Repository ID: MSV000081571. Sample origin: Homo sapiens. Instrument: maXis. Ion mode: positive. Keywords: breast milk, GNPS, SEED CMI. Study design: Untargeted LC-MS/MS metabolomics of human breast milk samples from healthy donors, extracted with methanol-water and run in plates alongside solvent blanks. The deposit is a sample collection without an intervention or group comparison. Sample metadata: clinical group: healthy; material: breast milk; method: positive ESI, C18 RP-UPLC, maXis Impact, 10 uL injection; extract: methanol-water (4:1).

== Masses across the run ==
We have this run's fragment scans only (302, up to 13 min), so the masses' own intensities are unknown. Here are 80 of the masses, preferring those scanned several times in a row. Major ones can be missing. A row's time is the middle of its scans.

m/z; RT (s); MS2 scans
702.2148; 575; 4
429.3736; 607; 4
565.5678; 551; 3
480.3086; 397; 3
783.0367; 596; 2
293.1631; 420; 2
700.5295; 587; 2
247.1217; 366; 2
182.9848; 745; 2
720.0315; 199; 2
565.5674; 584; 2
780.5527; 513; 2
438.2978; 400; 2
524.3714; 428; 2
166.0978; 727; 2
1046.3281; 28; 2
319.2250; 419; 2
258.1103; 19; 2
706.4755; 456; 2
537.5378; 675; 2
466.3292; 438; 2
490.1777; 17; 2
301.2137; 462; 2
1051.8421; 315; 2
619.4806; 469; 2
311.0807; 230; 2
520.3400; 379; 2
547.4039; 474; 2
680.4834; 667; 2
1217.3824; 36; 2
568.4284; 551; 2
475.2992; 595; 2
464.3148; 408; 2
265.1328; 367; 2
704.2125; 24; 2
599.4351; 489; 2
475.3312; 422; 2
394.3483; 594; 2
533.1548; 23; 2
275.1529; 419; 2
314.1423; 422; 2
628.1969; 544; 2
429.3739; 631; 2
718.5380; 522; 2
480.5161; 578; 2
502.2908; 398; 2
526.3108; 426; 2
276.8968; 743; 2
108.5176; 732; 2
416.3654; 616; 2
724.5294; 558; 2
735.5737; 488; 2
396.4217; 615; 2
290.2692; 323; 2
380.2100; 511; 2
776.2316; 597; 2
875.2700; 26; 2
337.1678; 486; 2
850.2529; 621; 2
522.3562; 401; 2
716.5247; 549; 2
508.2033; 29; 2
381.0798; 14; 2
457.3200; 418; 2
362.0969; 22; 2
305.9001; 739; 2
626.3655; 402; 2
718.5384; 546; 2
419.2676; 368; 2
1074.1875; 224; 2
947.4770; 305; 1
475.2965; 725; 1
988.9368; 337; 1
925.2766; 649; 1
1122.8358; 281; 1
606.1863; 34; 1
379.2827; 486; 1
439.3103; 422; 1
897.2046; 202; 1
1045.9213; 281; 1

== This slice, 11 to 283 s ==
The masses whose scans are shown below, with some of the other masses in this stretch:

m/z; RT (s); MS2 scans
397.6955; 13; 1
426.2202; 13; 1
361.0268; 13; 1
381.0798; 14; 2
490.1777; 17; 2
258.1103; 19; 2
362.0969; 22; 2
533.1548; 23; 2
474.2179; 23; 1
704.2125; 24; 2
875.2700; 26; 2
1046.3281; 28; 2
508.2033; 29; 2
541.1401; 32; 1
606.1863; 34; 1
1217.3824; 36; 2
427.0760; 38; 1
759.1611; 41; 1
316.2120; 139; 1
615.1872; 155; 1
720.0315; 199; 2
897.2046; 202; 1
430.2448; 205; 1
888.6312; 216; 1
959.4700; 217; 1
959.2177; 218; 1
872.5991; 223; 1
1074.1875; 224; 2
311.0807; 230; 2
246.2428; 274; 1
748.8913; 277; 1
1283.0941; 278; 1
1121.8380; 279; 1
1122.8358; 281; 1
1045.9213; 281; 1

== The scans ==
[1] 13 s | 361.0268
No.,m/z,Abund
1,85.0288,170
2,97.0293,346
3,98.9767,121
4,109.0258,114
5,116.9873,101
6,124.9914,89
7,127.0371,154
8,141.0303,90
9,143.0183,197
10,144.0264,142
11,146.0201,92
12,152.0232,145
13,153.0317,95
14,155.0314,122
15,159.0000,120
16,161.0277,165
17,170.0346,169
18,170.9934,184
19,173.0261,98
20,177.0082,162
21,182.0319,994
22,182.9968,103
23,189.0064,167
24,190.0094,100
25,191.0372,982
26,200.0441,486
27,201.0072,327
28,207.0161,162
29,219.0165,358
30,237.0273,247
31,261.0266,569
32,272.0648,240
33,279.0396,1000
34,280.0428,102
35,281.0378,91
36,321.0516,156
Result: Probably not a sample metabolite as such: calcium adduct ion, CaC15H14N2O4Cl+.

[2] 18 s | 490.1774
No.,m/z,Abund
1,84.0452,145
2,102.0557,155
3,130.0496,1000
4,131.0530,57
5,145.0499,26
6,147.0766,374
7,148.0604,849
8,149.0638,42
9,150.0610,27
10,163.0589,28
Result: Probably not a sample metabolite as such: magnesium adduct ion, MgC17H30N4O11+.

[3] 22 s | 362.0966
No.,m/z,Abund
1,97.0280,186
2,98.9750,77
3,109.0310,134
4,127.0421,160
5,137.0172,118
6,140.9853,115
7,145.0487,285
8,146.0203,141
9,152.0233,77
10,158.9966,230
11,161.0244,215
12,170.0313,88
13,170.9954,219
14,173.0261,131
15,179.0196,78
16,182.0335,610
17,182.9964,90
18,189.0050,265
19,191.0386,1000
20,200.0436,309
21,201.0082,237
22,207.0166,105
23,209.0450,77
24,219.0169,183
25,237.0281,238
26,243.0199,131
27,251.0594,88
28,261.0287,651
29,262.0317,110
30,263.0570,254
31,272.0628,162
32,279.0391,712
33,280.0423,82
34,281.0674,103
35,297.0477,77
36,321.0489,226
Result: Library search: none. Formula: undetermined. Precursor loses C6H10O5 to 200.0436, C6H12O6 to 182.0335.

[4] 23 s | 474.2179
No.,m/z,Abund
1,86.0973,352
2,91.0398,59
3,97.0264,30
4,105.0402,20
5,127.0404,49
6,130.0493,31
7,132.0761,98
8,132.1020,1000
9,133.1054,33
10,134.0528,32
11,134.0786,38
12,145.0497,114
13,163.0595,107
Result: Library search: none. Formula: undetermined. By mass alone: 145.0497 C6H9O4+, 132.1020 C6H14NO2+.

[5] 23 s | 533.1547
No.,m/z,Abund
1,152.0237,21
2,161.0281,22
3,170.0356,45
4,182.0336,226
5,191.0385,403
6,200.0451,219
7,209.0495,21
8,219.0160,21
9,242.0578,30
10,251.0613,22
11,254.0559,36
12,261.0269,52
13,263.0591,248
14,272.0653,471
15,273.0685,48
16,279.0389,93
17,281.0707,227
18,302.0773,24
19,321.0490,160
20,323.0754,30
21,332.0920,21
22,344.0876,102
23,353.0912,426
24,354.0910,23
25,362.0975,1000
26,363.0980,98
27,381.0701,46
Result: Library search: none. Tentative formulas, best first: C20H29N4O11S+ 0.22. Precursor loses C6H12O6 to 353.0912.

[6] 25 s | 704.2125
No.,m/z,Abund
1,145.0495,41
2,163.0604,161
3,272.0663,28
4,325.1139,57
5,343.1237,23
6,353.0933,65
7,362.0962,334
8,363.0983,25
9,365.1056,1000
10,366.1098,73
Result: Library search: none. Tentative formulas, best first: C26H39N3NaO18+ 0.30. By mass alone: 163.0604 C6H11O5+. Possible markers: 163.0604 (hexose oxonium).

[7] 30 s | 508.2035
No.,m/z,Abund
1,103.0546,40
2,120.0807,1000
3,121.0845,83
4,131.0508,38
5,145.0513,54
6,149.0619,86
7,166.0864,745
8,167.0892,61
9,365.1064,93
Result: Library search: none. Formula: undetermined. By mass alone: 145.0513 C7H5N4+, 120.0807 C8H10N+. Possible markers: 120.0807 (phenylalanine immonium).

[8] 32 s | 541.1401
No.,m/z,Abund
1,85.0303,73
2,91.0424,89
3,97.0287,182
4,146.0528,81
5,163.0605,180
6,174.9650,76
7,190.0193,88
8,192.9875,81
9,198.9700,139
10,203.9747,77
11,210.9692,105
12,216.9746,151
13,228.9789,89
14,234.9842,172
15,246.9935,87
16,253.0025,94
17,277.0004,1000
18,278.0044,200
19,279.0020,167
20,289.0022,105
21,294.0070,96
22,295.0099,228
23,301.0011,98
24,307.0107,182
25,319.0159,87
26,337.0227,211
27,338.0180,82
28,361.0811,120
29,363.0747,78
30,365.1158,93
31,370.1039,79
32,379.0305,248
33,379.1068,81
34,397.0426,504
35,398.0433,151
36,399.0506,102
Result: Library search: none. Formula: undetermined. By mass alone: 163.0605 C6H11O5+, 97.0287 C5H5O2+. Possible markers: 163.0605 (hexose oxonium).

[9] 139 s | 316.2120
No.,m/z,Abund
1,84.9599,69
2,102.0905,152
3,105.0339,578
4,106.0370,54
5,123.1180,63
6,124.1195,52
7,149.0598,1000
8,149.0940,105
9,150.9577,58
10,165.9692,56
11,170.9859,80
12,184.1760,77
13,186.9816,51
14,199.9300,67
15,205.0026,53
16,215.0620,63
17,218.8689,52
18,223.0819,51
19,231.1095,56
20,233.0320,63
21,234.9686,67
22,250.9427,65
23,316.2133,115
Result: C16H30NO5+; most likely C16H29NO5 as [M+H]+. No structure assigned. A better scan would help confirm this.
Candidates for C16H29NO5 [M+H]+, with the chance of each:
- 0.17 COC(=O)CCC(=O)OCCN1C(C)(C)CC(O)CC1(C)C
- 0.04 COC(=O)CCC(=O)OC1CC(C)(C)N(CCO)C(C)(C)C1 (in silico)
- 0.79 not listed

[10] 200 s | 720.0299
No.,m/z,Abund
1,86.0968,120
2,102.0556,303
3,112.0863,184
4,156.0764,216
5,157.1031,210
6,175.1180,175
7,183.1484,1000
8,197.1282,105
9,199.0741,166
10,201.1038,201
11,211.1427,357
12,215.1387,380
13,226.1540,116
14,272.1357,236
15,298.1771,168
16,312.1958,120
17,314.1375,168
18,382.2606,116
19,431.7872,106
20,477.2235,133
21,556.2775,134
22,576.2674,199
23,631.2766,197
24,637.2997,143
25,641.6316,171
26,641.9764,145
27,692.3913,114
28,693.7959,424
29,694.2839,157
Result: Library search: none. Formula: undetermined. By mass alone: 156.0764 C6H10N3O2+, 102.0556 C4H8NO2+, 86.0968 C5H12N+.

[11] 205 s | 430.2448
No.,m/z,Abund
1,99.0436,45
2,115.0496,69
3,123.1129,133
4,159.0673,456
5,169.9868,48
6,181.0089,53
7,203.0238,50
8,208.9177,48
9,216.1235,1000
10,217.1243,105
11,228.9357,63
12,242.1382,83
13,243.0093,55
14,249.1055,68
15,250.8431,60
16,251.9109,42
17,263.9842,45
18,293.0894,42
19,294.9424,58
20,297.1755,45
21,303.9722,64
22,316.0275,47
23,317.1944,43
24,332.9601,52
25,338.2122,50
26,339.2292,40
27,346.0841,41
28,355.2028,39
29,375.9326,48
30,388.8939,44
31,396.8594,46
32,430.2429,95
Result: Ion formula probably C21H36NO8+. A better scan would help confirm this.

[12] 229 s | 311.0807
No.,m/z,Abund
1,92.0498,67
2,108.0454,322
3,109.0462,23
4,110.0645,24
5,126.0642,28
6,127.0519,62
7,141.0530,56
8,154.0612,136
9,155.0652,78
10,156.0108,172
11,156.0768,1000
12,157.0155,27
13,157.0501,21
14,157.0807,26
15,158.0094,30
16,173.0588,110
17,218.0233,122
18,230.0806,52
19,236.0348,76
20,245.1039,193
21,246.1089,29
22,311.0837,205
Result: [M+H]+ of C12H14N4O4S, probably Sulfadimethoxine, COc1cc(NS(=O)(=O)c2ccc(N)cc2)nc(OC)n1. Class: Benzene and substituted derivatives.
Candidates for C12H14N4O4S [M+H]+, with the chance of each:
- 0.77 Sulfadimethoxine, COc1cc(NS(=O)(=O)c2ccc(N)cc2)nc(OC)n1
- 0.09 sulphamoprine, COc1cc(OC)nc(NS(=O)(=O)c2ccc(N)cc2)n1
- 0.05 Sulfadoxine, COc1ncnc(NS(=O)(=O)c2ccc(N)cc2)c1OC
- 0.09 not listed

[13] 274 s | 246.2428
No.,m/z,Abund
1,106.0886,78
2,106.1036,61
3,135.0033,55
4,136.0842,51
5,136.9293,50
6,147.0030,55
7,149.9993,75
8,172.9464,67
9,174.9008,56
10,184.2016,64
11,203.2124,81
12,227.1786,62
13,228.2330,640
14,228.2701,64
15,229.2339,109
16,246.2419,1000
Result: C14H32NO2+; most likely C14H31NO2 as [M+H]+. No structure assigned.

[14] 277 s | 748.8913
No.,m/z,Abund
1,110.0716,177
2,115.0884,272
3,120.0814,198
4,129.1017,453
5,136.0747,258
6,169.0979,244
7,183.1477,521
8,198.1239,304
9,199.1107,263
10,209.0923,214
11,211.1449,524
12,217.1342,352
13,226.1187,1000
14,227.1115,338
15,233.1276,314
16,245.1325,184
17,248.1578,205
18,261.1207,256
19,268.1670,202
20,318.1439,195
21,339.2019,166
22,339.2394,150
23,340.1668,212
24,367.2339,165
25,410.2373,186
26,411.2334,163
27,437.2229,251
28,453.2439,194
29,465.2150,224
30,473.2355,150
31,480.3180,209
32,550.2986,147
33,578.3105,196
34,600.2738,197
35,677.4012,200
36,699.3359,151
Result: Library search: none. Formula: undetermined. By mass alone: 169.0979 C8H13N2O2+, 120.0814 C8H10N+, 110.0716 C5H8N3+. Possible markers: 120.0814 (phenylalanine immonium), 110.0716 (histidine immonium).

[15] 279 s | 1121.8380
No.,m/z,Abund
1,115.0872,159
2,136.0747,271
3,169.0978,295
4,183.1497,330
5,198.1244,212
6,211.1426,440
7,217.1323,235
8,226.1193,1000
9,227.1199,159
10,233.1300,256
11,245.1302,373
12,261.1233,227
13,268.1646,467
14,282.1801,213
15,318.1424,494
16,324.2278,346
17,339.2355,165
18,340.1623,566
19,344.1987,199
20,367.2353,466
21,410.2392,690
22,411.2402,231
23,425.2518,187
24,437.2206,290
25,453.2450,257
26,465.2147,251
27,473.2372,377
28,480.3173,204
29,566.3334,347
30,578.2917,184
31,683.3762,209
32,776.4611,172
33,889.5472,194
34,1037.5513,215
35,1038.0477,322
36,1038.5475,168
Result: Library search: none. Formula: undetermined. By mass alone: 169.0978 C8H13N2O2+, 115.0872 C5H11N2O+.

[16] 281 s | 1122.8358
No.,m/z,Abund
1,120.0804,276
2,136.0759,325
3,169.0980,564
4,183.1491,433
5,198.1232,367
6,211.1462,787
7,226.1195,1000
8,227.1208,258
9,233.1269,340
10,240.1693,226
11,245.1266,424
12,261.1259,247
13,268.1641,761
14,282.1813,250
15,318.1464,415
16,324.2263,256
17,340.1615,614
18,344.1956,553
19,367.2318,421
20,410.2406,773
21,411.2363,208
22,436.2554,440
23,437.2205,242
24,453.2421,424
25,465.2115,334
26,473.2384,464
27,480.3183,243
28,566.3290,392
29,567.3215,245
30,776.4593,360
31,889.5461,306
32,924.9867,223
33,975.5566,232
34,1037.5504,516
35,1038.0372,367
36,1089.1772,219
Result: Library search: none. Formula: undetermined. By mass alone: 136.0759 C8H10NO+, 120.0804 C8H10N+. Possible markers: 136.0759 (tyrosine immonium), 120.0804 (phenylalanine immonium).

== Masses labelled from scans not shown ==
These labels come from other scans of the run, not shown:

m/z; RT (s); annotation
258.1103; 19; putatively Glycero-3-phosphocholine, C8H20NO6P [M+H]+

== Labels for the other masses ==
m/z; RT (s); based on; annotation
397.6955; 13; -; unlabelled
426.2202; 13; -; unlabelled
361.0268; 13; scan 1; probably a calcium adduct ion
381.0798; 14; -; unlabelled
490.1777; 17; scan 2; probably a magnesium adduct ion
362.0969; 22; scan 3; unlabelled
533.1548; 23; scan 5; unlabelled
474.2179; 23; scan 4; unlabelled
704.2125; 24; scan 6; unlabelled
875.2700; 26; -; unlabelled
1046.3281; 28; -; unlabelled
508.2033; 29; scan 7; unlabelled
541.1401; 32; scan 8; unlabelled
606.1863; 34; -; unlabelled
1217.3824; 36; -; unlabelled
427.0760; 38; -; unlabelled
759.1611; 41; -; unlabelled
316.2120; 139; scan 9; probably C16H29NO5 [M+H]+
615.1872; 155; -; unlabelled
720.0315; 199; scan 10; unlabelled
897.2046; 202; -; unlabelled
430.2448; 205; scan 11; tentatively C21H36NO8+
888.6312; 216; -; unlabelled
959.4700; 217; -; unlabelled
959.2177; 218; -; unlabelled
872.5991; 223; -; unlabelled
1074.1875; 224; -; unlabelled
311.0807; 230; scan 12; likely Sulfadimethoxine, C12H14N4O4S [M+H]+, often an added standard
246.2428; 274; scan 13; probably C14H31NO2 [M+H]+
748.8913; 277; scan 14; unlabelled
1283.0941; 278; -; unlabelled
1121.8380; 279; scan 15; unlabelled
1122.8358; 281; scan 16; unlabelled
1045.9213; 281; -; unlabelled